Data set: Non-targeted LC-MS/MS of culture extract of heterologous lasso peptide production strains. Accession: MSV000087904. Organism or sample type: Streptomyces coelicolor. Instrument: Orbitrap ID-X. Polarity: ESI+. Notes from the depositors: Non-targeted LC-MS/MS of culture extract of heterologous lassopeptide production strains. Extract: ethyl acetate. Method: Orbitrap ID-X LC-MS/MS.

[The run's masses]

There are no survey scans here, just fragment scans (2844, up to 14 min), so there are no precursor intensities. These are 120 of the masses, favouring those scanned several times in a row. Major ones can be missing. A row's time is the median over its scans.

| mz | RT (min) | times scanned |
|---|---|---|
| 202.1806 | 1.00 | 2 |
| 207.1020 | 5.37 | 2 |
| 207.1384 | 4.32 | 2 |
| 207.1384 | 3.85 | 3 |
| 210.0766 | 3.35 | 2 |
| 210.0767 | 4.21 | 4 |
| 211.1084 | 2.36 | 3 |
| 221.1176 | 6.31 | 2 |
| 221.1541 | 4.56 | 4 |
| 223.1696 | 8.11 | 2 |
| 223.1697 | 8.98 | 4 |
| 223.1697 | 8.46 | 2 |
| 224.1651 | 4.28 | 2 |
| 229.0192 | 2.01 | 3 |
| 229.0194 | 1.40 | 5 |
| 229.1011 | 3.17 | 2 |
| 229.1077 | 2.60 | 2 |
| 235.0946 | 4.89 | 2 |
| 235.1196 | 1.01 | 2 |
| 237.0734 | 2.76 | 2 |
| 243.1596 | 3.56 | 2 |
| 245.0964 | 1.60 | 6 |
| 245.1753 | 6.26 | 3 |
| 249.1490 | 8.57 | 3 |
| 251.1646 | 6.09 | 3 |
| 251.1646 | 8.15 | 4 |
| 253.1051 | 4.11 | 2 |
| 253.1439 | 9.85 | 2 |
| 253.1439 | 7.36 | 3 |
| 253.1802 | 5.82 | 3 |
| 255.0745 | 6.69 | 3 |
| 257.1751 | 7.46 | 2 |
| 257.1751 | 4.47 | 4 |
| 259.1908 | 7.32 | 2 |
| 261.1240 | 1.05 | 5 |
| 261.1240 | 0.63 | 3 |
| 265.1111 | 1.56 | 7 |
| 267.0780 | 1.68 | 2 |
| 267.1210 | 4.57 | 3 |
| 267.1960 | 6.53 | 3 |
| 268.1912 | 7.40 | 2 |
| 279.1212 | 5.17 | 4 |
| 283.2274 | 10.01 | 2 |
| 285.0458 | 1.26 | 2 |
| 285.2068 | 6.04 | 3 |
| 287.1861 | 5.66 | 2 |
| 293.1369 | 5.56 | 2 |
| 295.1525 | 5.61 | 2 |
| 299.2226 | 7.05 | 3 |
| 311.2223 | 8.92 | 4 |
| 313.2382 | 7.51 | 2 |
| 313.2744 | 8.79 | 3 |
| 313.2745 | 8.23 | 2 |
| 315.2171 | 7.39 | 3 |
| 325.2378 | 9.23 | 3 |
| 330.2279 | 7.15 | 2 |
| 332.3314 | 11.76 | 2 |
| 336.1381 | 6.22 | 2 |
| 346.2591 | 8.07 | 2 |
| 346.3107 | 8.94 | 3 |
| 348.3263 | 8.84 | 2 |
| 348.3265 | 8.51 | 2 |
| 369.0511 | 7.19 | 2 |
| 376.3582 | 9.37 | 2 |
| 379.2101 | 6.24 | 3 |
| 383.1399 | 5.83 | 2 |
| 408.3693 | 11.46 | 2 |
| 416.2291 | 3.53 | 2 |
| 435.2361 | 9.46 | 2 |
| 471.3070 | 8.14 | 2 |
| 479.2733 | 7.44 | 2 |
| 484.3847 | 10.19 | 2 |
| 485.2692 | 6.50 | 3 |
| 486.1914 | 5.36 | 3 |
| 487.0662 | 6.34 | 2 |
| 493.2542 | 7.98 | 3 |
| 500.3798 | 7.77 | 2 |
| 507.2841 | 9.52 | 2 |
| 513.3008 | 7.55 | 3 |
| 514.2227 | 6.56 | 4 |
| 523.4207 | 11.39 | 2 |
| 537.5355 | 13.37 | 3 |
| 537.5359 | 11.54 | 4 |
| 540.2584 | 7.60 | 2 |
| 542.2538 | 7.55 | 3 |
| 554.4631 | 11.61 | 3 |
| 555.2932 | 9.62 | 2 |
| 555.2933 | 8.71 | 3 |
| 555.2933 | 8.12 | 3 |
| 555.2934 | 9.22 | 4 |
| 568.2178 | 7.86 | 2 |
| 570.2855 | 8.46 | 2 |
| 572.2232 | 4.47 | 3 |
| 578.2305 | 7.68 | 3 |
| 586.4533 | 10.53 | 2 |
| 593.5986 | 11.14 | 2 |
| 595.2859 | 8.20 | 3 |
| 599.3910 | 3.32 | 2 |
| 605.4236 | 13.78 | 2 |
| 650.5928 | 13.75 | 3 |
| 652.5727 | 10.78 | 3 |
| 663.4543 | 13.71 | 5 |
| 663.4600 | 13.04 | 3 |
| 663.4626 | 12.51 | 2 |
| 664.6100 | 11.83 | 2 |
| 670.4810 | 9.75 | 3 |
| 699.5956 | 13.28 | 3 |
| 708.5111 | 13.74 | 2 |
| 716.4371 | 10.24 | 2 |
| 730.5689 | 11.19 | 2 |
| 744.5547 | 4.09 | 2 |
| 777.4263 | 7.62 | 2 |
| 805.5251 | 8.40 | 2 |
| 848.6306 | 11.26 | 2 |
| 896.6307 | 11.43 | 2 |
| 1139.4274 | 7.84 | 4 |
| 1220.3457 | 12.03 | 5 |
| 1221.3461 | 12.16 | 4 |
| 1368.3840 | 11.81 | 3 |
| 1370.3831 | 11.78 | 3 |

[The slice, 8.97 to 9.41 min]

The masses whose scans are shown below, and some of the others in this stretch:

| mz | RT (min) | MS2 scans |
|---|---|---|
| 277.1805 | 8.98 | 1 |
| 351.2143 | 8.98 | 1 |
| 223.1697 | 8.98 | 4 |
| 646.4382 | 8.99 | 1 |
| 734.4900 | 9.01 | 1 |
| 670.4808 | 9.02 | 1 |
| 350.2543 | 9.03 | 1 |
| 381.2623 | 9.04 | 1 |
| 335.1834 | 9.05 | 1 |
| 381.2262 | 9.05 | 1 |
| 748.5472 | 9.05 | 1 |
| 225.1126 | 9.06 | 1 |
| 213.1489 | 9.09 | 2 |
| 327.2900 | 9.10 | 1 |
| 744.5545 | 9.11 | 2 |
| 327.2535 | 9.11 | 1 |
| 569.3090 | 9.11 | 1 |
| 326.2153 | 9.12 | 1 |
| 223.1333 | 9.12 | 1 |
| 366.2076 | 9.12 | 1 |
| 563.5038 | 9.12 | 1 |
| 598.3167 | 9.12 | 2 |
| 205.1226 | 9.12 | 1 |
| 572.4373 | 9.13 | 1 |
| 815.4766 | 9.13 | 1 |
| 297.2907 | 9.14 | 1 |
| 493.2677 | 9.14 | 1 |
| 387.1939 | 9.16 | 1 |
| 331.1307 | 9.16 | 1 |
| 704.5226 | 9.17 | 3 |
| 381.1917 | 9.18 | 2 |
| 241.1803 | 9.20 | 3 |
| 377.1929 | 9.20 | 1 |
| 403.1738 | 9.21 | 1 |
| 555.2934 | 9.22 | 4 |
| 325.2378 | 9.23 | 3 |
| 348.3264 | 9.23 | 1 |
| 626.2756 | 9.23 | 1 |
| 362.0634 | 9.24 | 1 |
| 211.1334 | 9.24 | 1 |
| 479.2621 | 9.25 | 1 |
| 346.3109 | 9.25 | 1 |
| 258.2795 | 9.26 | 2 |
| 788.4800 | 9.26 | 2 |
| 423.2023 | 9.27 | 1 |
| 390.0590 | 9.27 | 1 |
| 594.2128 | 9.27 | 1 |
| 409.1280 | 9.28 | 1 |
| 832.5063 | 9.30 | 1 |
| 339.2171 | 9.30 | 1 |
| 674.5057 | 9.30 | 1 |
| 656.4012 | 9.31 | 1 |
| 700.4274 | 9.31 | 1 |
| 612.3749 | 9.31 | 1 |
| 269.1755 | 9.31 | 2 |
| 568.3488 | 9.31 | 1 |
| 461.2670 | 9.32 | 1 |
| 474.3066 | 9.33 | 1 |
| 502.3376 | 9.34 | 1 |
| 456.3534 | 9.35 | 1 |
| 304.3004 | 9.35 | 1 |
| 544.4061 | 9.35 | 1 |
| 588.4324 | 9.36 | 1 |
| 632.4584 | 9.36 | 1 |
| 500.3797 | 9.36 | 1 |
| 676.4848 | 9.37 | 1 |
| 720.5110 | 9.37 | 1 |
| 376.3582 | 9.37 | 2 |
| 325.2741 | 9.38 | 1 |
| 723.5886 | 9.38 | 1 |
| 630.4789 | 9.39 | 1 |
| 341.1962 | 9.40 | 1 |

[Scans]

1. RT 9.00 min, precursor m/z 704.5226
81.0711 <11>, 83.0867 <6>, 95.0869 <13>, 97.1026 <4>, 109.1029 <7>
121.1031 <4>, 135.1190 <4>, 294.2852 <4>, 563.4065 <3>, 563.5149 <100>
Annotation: Ion formula C38H75NO8P+; adduct and structure open. Likely class: Glycerophospholipids.
Annotated peaks: 563.5149 = C33H72O4P+

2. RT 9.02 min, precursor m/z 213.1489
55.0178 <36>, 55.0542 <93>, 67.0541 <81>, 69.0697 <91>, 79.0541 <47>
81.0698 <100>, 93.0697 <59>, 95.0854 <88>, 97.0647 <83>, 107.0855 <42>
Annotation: Ion formula C12H21O3+; adduct and structure open.
Annotated peaks: 107.0855 = C8H11+; 97.0647 = C6H9O+; 95.0854 = C7H11+; 93.0697 = C7H9+; 81.0698 = C6H9+; 79.0541 = C6H7+; 69.0697 = C5H9+; 67.0541 = C5H7+; 55.0542 = C4H7+; 55.0178 = C3H3O+

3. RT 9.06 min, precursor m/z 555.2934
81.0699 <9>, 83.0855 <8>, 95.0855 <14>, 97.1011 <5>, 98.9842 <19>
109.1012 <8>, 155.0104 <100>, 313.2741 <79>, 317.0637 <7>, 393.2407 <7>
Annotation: Probably LPI 16:0, C25H49O12P, as [M+H-H2O]+.
Annotated peaks: 393.2407 = C19H38O6P+; 317.0637 = C9H18O10P+; 313.2741 = C19H37O3+; 155.0104 = C3H8O5P+; 109.1012 = C8H13+; 98.9842 = H4O4P+; 97.1011 = C7H13+; 95.0855 = C7H11+; 83.0855 = C6H11+; 81.0699 = C6H9+

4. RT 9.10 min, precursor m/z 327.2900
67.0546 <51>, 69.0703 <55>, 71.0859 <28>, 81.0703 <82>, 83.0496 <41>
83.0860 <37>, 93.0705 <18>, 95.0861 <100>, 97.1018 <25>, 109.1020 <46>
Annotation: Tentatively the lipid MG 17:0 (C20H40O4, [M+H-H2O]+).
Annotated peaks: 109.1020 = C8H13+; 97.1018 = C7H13+; 95.0861 = C7H11+; 93.0705 = C7H9+; 83.0860 = C6H11+; 83.0496 = C5H7O+; 81.0703 = C6H9+; 71.0859 = C5H11+; 69.0703 = C5H9+; 67.0546 = C5H7+

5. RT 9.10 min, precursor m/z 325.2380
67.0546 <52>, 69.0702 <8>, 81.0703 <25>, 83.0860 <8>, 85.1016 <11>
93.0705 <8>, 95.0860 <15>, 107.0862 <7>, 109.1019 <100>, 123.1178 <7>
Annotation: Ion formula C19H33O4+; adduct and structure open.
Annotated peaks: 109.1019 = C8H13+; 107.0862 = C8H11+; 95.0860 = C7H11+; 93.0705 = C7H9+; 85.1016 = C6H13+; 83.0860 = C6H11+; 81.0703 = C6H9+; 69.0702 = C5H9+; 67.0546 = C5H7+

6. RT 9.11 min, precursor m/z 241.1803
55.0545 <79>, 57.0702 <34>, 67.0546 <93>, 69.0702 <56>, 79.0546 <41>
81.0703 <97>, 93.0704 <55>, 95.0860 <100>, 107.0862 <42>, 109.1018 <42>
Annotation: Ion formula C14H25O3+; adduct and structure open.
Annotated peaks: 109.1018 = C8H13+; 107.0862 = C8H11+; 95.0860 = C7H11+; 93.0704 = C7H9+; 81.0703 = C6H9+; 79.0546 = C6H7+; 69.0702 = C5H9+; 67.0546 = C5H7+; 57.0702 = C4H9+; 55.0545 = C4H7+

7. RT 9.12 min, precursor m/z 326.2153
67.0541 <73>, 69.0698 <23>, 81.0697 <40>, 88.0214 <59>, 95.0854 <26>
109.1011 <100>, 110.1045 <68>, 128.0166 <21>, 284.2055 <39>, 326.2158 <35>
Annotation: Ion formula probably C18H32NO2S+.
Annotated peaks: 326.2158 = C18H32NO2S+ precursor; 128.0166 = C5H6NOS+; 109.1011 = C8H13+; 95.0854 = C7H11+; 88.0214 = C3H6NS+; 81.0697 = C6H9+; 69.0698 = C5H9+; 67.0541 = C5H7+
Ranked candidates for C18H31NO2S [M+H]+: S-farnesylcysteine, CC(C)=CCCC(C)=CCCC(C)=CCSCC(N)C(=O)O (14%); CC=C(C)CC(C=C(C)CCC=C(C)C)OC(=O)C(N)CS (3%); CC(C)=CCCC(C)=CCCC(C)=CCNC(CS)C(=O)O (3%); none of these (80%)

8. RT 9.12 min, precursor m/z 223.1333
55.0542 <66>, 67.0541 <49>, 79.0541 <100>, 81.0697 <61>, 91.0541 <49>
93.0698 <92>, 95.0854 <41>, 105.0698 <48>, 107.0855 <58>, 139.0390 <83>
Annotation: C13H19O3+; most likely C13H18O3 as [M+H]+. No structure assigned.
Annotated peaks: 139.0390 = C7H7O3+ loss of C6H12; 107.0855 = C8H11+; 105.0698 = C8H9+; 95.0854 = C7H11+; 93.0698 = C7H9+; 91.0541 = C7H7+; 81.0697 = C6H9+; 79.0541 = C6H7+; 67.0541 = C5H7+; 55.0542 = C4H7+

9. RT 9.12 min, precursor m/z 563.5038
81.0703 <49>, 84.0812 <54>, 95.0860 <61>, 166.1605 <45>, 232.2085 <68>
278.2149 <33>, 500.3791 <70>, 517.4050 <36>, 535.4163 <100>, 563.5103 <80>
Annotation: By mass alone: 95.0860 C7H11+, 84.0812 C5H10N+, 81.0703 C6H9+. Often a marker: 84.0812 (lysine or pipecolate immonium); isomers are possible.

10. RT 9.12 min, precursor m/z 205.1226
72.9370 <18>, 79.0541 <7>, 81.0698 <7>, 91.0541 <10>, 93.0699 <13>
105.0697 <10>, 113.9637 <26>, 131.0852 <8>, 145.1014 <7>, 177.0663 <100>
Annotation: Ion formula probably C13H17O2+. Some main peaks are unassigned, so the spectrum may be mixed.

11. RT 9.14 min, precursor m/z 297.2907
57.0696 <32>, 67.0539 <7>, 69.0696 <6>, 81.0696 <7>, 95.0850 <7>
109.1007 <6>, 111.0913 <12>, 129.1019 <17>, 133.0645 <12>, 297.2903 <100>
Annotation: Ion formula probably C18H37N2O+.
Annotated peaks: 297.2903 = C18H37N2O+ precursor; 129.1019 = C6H13N2O+; 111.0913 = C6H11N2+; 109.1007 = C8H13+; 95.0850 = C7H11+; 81.0696 = C6H9+; 69.0696 = C5H9+; 67.0539 = C5H7+; 57.0696 = C4H9+

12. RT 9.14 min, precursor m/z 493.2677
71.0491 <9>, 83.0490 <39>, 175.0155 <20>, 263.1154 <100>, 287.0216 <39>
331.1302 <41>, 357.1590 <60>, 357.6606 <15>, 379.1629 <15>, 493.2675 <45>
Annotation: By mass alone: 83.0490 C5H7O+, 71.0491 C4H7O+.

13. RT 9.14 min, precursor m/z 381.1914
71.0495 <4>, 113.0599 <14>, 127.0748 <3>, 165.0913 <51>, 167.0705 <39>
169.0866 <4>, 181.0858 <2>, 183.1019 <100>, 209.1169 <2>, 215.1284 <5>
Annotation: Ion formula probably C20H29O7+.
Annotated peaks: 215.1284 = C11H19O4+; 183.1019 = C10H15O3+; 167.0705 = C9H11O3+; 165.0913 = C10H13O2+; 113.0599 = C6H9O2+; 71.0495 = C4H7O+

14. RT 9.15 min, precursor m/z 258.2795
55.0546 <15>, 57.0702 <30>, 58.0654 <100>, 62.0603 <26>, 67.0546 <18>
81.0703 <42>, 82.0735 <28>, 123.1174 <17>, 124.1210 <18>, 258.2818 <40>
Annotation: Ion formula C16H36NO+; adduct and structure open.
Annotated peaks: 258.2818 = C16H36NO+ precursor; 123.1174 = C9H15+; 81.0703 = C6H9+; 67.0546 = C5H7+; 62.0603 = C2H8NO+; 58.0654 = C3H8N+; 57.0702 = C4H9+; 55.0546 = C4H7+

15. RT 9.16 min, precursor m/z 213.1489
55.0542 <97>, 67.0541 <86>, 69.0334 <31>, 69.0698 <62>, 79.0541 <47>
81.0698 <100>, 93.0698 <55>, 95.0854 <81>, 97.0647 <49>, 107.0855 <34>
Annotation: Ion formula C12H21O3+; adduct and structure open.
Annotated peaks: 107.0855 = C8H11+; 97.0647 = C6H9O+; 95.0854 = C7H11+; 93.0698 = C7H9+; 81.0698 = C6H9+; 79.0541 = C6H7+; 69.0698 = C5H9+; 69.0334 = C4H5O+; 67.0541 = C5H7+; 55.0542 = C4H7+

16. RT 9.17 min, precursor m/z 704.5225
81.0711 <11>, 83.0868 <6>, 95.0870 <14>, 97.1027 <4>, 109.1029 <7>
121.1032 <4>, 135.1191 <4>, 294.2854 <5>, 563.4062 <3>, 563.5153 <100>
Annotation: Ion formula C38H75NO8P+; adduct and structure open. Likely class: Glycerophospholipids.
Annotated peaks: 563.5153 = C33H72O4P+

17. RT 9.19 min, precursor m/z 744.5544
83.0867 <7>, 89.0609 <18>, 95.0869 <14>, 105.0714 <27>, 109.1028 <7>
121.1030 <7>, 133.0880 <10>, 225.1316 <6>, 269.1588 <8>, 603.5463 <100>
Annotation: C41H79NO8P+; most likely C41H75O8P as [M+NH4]+. No structure assigned. Likely class: Glycerophospholipids.
Annotated peaks: 603.5463 = C36H76O4P+

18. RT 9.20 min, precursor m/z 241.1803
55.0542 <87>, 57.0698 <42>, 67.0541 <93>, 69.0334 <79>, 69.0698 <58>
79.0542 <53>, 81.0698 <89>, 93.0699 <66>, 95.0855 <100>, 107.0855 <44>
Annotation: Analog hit: FA 18:2;O | [M+H]+ | delta -56.0626 | -C4H8. Ion C14H25O3+, neutral C14H24O3. Suggests C4H8 fewer (shorter chain). The link is tentative.
Annotated peaks: 107.0855 = C8H11+; 95.0855 = C7H11+; 93.0699 = C7H9+; 81.0698 = C6H9+; 79.0542 = C6H7+; 69.0698 = C5H9+; 69.0334 = C4H5O+; 67.0541 = C5H7+; 57.0698 = C4H9+; 55.0542 = C4H7+

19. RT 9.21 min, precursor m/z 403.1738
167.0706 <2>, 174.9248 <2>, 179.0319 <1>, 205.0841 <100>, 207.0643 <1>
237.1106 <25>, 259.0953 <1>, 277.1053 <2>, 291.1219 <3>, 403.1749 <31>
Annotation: Ion formula probably C20H28NaO7+.
Annotated peaks: 403.1749 = C20H28NaO7+ precursor; 205.0841 = C10H14NaO3+

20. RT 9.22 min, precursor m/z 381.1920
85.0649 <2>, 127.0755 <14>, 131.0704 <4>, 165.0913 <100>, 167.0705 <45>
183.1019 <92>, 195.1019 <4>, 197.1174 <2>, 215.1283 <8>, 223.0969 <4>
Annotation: Ion formula probably C20H29O7+.
Annotated peaks: 215.1283 = C11H19O4+; 183.1019 = C10H15O3+; 167.0705 = C9H11O3+; 165.0913 = C10H13O2+; 127.0755 = C7H11O2+

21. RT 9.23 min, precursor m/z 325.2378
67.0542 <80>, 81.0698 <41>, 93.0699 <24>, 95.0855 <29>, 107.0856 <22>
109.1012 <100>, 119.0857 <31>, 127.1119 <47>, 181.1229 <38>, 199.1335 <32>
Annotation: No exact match. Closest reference: FA 18:2 ([M+H]+ 281.2475), shifted by +43.9898 (+CO2). Ion C19H33O4+, neutral C19H32O4. The scaffold is a hypothesis.
Annotated peaks: 181.1229 = C11H17O2+; 119.0857 = C9H11+; 109.1012 = C8H13+; 107.0856 = C8H11+; 95.0855 = C7H11+; 93.0699 = C7H9+; 81.0698 = C6H9+; 67.0542 = C5H7+

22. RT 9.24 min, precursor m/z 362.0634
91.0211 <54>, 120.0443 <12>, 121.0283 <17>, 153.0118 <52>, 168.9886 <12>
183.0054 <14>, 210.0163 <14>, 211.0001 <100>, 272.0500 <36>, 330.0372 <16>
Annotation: C16H16N3O3S2+; most likely C16H15N3O3S2 as [M+H]+. No structure assigned.
Annotated peaks: 330.0372 = C15H12N3O2S2+ loss of CH4O; 272.0500 = C15H12O3S+•; 211.0001 = C8H7N2OS2+; 183.0054 = C7H7N2S2+; 168.9886 = C6H5N2S2+; 153.0118 = C6H5N2OS+; 121.0283 = C7H5O2+; 120.0443 = C7H6NO+; 91.0211 = C3H7OS+

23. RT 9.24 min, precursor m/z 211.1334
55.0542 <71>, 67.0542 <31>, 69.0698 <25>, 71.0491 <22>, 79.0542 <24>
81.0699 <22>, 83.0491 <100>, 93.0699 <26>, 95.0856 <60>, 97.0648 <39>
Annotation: By mass alone: 97.0648 C6H9O+, 95.0856 C7H11+, 93.0699 C7H9+, 83.0491 C5H7O+, 81.0699 C6H9+, 79.0542 C6H7+, 71.0491 C4H7O+, 69.0698 C5H9+, 67.0542 C5H7+, 55.0542 C4H7+.

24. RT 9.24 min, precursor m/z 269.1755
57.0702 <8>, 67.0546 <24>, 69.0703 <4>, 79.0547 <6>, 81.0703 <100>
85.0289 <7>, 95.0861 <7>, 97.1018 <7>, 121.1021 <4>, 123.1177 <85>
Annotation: Ion formula C15H25O4+; adduct and structure open.
Annotated peaks: 97.1018 = C7H13+; 95.0861 = C7H11+; 85.0289 = C4H5O2+; 81.0703 = C6H9+; 79.0547 = C6H7+; 69.0703 = C5H9+; 67.0546 = C5H7+; 57.0702 = C4H9+

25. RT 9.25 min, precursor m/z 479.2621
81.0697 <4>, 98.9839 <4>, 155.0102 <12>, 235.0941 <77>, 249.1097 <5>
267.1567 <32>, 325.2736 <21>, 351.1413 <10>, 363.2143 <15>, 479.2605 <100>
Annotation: Ion formula probably C24H40NaO8+.
Annotated peaks: 479.2605 = C24H40NaO8+ precursor; 363.2143 = C19H32NaO5+; 351.1413 = C16H24NaO7+; 325.2736 = C20H37O3+; 267.1567 = C13H24NaO4+; 249.1097 = C12H18NaO4+; 235.0941 = C11H16NaO4+; 81.0697 = C6H9+

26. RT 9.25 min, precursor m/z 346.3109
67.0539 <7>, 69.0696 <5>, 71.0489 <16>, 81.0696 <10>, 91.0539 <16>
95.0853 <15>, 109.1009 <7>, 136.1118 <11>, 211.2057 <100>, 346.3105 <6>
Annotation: C23H40NO+; most likely C23H40NO as [M]+. No structure assigned. Likely class: Benzene and substituted derivatives.
Annotated peaks: 346.3105 = C23H40NO+ precursor; 211.2057 = C14H27O+; 136.1118 = C9H14N+; 109.1009 = C8H13+; 95.0853 = C7H11+; 91.0539 = C7H7+; 81.0696 = C6H9+; 71.0489 = C4H7O+; 69.0696 = C5H9+; 67.0539 = C5H7+
Ranked candidates for C23H40NO [M]+: CCCCCCCCCCC(=O)CCC[N+](C)(C)Cc1ccccc1 (in silico) (17%); none of these (83%)

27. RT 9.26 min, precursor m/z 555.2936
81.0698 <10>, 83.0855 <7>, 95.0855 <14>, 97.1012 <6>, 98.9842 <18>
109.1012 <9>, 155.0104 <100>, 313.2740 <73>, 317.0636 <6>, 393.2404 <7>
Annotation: Probably LPI 16:0, C25H49O12P, as [M+H-H2O]+.
Annotated peaks: 393.2404 = C19H38O6P+; 317.0636 = C9H18O10P+; 313.2740 = C19H37O3+; 155.0104 = C3H8O5P+; 109.1012 = C8H13+; 98.9842 = H4O4P+; 97.1012 = C7H13+; 95.0855 = C7H11+; 83.0855 = C6H11+; 81.0698 = C6H9+

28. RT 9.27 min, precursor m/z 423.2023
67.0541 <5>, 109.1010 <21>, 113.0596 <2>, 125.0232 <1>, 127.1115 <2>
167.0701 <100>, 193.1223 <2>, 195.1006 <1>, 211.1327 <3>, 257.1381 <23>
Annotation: Ion formula probably C22H31O8+.
Annotated peaks: 257.1381 = C13H21O5+; 167.0701 = C9H11O3+; 109.1010 = C8H13+; 67.0541 = C5H7+
Ranked candidates for C22H30O8 [M+H]+: 5,5'-Dimethoxysecoisolariciresinol, COc1cc(CC(CO)C(CO)Cc2cc(OC)c(O)c(OC)c2)cc(OC)c1O (16%); none of these (84%)

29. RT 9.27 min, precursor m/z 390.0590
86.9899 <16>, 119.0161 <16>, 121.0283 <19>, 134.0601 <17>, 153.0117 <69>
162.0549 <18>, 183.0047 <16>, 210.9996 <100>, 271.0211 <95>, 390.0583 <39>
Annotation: C17H16N3O4S2+; most likely C17H15N3O4S2 as [M+H]+. No structure assigned.
Annotated peaks: 390.0583 = C17H16N3O4S2+ precursor; 271.0211 = C10H11N2O3S2+; 210.9996 = C8H7N2OS2+; 183.0047 = C7H7N2S2+; 162.0549 = C9H8NO2+; 153.0117 = C6H5N2OS+; 134.0601 = C8H8NO+; 121.0283 = C7H5O2+; 119.0161 = C4H7O2S+; 86.9899 = C3H3OS+
Ranked candidates for C17H15N3O4S2 [M+H]+: COC(=O)C1CSC(c2csc(C3COC(c4ccccc4O)=N3)n2)=N1 (in silico) (12%); none of these (88%)

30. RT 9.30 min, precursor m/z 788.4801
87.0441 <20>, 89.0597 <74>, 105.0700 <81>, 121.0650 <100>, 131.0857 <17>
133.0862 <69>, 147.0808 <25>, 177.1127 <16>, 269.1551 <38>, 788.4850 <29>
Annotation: C40H70NO14+; most likely C40H66O14 as [M+NH4]+. No structure assigned.
Annotated peaks: 788.4850 = C40H70NO14+ precursor; 177.1127 = C8H17O4+; 147.0808 = C10H11O+; 133.0862 = C6H13O3+; 131.0857 = C10H11+; 121.0650 = C8H9O+; 105.0700 = C8H9+; 89.0597 = C4H9O2+; 87.0441 = C4H7O2+

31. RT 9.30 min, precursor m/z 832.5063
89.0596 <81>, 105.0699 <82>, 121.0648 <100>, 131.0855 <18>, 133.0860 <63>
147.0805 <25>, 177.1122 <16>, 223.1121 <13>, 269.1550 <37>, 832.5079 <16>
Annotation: C42H74NO15+; most likely C42H70O15 as [M+NH4]+. No structure assigned.
Annotated peaks: 832.5079 = C42H74NO15+ precursor; 223.1121 = C16H15O+; 177.1122 = C8H17O4+; 147.0805 = C10H11O+; 133.0860 = C6H13O3+; 131.0855 = C10H11+; 121.0648 = C8H9O+; 105.0699 = C8H9+; 89.0596 = C4H9O2+

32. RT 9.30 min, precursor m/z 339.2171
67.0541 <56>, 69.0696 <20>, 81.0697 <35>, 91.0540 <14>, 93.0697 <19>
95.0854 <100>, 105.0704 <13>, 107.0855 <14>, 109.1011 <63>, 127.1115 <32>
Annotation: Ion formula C19H31O5+; adduct and structure open.
Annotated peaks: 127.1115 = C8H15O+; 109.1011 = C8H13+; 107.0855 = C8H11+; 105.0704 = C8H9+; 95.0854 = C7H11+; 93.0697 = C7H9+; 91.0540 = C7H7+; 81.0697 = C6H9+; 69.0696 = C5H9+; 67.0541 = C5H7+

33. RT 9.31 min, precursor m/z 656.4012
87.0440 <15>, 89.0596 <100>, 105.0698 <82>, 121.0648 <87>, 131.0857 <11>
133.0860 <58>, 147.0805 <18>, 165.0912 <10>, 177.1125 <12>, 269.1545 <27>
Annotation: C34H58NO11+; most likely C34H54O11 as [M+NH4]+. No structure assigned.
Annotated peaks: 177.1125 = C8H17O4+; 165.0912 = C10H13O2+; 147.0805 = C10H11O+; 133.0860 = C6H13O3+; 131.0857 = C10H11+; 121.0648 = C8H9O+; 105.0698 = C8H9+; 89.0596 = C4H9O2+; 87.0440 = C4H7O2+
Ranked candidates for C34H54O11 [M+NH4]+: CC(c1ccccc1)c1ccc(OCCOCCOCCOCCOCCOCCOCCOCCOCCOCCO)cc1 (in silico) (8%); CC(c1ccccc1)c1ccccc1OCCOCCOCCOCCOCCOCCOCCOCCOCCOCCO (in silico) (3%); none of these (89%)

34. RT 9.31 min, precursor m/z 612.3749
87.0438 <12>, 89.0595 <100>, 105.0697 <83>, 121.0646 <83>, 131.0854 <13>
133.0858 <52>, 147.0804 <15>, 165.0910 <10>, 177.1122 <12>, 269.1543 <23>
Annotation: C32H54NO10+; most likely C32H50O10 as [M+NH4]+. No structure assigned.
Annotated peaks: 269.1543 = C18H21O2+; 177.1122 = C8H17O4+; 165.0910 = C10H13O2+; 147.0804 = C10H11O+; 133.0858 = C6H13O3+; 131.0854 = C10H11+; 121.0646 = C8H9O+; 105.0697 = C8H9+; 89.0595 = C4H9O2+; 87.0438 = C4H7O2+
Ranked candidates for C32H50O10 [M+NH4]+: CC(c1ccccc1)c1ccc(OCCOCCOCCOCCOCCOCCOCCOCCOCCO)cc1 (in silico) (9%); OCCOCCOCCOCCOCCOCCOCCOCCOCCOc1ccccc1CCc1ccccc1 (in silico) (3%); none of these (88%)

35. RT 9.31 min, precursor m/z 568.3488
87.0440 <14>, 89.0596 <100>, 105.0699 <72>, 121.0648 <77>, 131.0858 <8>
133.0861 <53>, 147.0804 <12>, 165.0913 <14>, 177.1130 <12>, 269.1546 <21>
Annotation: C30H50NO9+; most likely C30H46O9 as [M+NH4]+. No structure assigned.
Annotated peaks: 177.1130 = C8H17O4+; 165.0913 = C10H13O2+; 147.0804 = C10H11O+; 133.0861 = C6H13O3+; 131.0858 = C10H11+; 121.0648 = C8H9O+; 105.0699 = C8H9+; 89.0596 = C4H9O2+; 87.0440 = C4H7O2+
Ranked candidates for C30H46O9 [M+NH4]+: CC(c1ccccc1)c1ccc(OCCOCCOCCOCCOCCOCCOCCOCCO)cc1 (in silico) (10%); none of these (90%)

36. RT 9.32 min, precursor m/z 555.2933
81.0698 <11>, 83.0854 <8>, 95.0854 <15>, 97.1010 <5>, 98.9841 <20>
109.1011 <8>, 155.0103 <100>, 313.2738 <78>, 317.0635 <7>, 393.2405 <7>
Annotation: Probably LPI 16:0, C25H49O12P, as [M+H-H2O]+.
Annotated peaks: 393.2405 = C19H38O6P+; 317.0635 = C9H18O10P+; 313.2738 = C19H37O3+; 155.0103 = C3H8O5P+; 109.1011 = C8H13+; 98.9841 = H4O4P+; 97.1010 = C7H13+; 95.0854 = C7H11+; 83.0854 = C6H11+; 81.0698 = C6H9+

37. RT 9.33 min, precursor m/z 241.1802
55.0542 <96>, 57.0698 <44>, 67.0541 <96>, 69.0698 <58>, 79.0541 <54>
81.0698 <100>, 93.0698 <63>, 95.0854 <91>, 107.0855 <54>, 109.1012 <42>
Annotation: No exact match. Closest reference: 12-Hydroxy lauric acid, O=C(O)CCCCCCCCCCCO ([M+H-H2O]+ 199.1693), shifted by +42.0106 (+C2H2O). That gives C14H25O3+. The formula is firmer than the structure.
Annotated peaks: 109.1012 = C8H13+; 107.0855 = C8H11+; 95.0854 = C7H11+; 93.0698 = C7H9+; 81.0698 = C6H9+; 79.0541 = C6H7+; 69.0698 = C5H9+; 67.0541 = C5H7+; 57.0698 = C4H9+; 55.0542 = C4H7+

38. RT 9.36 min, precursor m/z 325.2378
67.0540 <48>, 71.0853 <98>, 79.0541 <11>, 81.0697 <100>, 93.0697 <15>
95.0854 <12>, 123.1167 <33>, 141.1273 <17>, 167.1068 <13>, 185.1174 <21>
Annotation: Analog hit: 8-hydroxy-8-(3-octyloxiran-2-yl)octanoic acid | CCCCCCCCC1OC1C(O)CCCCCCC(=O)O | [M+H-2H2O]+ | delta +46.0055 | +CH2O2. That gives C19H33O4+. The scaffold is a hypothesis.
Annotated peaks: 167.1068 = C10H15O2+; 141.1273 = C9H17O+; 123.1167 = C9H15+; 95.0854 = C7H11+; 93.0697 = C7H9+; 81.0697 = C6H9+; 79.0541 = C6H7+; 71.0853 = C5H11+; 67.0540 = C5H7+

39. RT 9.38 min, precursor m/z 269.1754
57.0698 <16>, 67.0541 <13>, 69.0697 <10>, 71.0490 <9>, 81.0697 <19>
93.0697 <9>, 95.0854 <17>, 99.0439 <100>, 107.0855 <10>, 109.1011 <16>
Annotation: C15H25O4+; most likely C15H24O4 as [M+H]+. No structure assigned.
Annotated peaks: 109.1011 = C8H13+; 107.0855 = C8H11+; 99.0439 = C5H7O2+; 95.0854 = C7H11+; 93.0697 = C7H9+; 81.0697 = C6H9+; 71.0490 = C4H7O+; 69.0697 = C5H9+; 67.0541 = C5H7+; 57.0698 = C4H9+

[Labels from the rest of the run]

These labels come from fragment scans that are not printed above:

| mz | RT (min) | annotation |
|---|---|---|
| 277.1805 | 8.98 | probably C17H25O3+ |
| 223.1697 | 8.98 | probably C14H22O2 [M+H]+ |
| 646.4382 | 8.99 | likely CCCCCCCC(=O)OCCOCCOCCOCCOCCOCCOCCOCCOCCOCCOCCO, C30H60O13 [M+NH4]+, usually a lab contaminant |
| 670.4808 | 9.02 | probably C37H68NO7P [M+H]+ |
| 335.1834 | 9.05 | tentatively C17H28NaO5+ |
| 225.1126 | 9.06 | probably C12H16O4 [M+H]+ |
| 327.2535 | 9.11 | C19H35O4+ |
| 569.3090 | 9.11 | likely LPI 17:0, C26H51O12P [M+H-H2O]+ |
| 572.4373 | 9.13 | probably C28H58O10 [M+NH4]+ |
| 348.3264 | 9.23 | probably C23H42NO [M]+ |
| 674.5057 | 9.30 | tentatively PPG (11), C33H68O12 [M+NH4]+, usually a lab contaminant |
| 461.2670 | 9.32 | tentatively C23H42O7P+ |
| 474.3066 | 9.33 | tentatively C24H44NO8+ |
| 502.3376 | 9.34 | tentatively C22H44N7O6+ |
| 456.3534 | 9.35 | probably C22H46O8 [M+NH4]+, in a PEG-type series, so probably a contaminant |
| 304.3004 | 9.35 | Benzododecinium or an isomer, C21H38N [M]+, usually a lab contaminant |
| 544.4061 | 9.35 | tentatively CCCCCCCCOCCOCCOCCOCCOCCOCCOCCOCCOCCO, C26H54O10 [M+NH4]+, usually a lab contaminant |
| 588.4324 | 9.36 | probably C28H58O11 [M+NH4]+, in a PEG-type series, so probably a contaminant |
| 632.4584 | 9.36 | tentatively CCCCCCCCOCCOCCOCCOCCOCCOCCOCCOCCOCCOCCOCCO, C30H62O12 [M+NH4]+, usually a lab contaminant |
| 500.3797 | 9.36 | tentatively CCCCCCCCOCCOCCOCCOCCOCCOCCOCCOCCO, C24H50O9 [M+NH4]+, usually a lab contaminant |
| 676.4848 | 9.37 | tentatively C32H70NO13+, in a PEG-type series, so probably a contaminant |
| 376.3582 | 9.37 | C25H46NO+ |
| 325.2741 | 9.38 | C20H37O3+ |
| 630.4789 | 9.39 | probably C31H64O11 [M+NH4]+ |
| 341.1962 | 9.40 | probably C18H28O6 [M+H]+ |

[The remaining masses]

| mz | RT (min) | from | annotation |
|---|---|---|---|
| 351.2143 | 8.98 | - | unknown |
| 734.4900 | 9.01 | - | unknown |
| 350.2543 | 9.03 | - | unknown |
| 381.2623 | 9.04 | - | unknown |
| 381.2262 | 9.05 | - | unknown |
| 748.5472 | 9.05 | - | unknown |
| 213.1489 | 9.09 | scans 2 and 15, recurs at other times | C12H21O3+ (perhaps background, or a peak's tail) |
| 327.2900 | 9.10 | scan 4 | tentatively MG 17:0, C20H40O4 [M+H-H2O]+ |
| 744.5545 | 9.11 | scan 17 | probably C41H75O8P [M+NH4]+ |
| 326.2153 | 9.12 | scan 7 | tentatively C18H32NO2S+ |
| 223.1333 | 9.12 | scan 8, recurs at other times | probably C13H18O3 [M+H]+ (perhaps background, or a peak's tail) |
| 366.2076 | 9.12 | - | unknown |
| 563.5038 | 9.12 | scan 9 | unknown |
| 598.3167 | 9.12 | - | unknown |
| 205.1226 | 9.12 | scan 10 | tentatively C13H17O2+ (the spectrum may be mixed) |
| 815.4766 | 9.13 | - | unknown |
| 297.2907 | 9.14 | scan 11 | tentatively C18H37N2O+ |
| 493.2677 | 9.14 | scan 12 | unknown |
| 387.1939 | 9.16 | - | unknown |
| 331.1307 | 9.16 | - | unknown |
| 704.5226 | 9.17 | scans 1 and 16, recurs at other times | C38H75NO8P+ (perhaps background, or a peak's tail) |
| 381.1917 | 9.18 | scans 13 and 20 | tentatively C20H29O7+ |
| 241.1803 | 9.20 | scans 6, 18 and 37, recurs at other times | probably C14H24O3 [M+H]+ (perhaps background, or a peak's tail) |
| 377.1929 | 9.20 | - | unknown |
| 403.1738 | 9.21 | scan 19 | tentatively C20H28NaO7+ |
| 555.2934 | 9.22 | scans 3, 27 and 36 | likely LPI 16:0, C25H49O12P [M+H-H2O]+ |
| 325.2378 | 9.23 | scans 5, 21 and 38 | probably C19H32O4 [M+H]+ |
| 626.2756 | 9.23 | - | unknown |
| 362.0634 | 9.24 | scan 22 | probably C16H15N3O3S2 [M+H]+ |
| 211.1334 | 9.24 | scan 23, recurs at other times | unknown (perhaps background, or a peak's tail) |
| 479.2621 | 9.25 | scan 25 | tentatively C24H40NaO8+ |
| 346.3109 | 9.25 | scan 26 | probably C23H40NO [M]+ |
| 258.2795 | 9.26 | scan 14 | C16H36NO+ |
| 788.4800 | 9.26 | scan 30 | probably C40H66O14 [M+NH4]+ |
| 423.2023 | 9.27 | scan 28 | tentatively C22H31O8+ |
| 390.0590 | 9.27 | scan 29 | probably C17H15N3O4S2 [M+H]+ |
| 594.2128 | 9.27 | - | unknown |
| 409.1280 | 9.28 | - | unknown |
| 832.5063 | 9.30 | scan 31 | probably C42H70O15 [M+NH4]+ |
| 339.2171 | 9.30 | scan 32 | C19H31O5+ |
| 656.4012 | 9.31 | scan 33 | probably C34H54O11 [M+NH4]+ |
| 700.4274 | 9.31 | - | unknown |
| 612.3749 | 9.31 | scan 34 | probably C32H50O10 [M+NH4]+ |
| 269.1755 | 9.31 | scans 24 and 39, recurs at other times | probably C15H24O4 [M+H]+ (perhaps background, or a peak's tail) |
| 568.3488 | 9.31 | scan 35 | probably C30H46O9 [M+NH4]+ |
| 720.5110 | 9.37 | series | probably a PEG-type polymer or detergent, one of a series with steps of C2H4O |
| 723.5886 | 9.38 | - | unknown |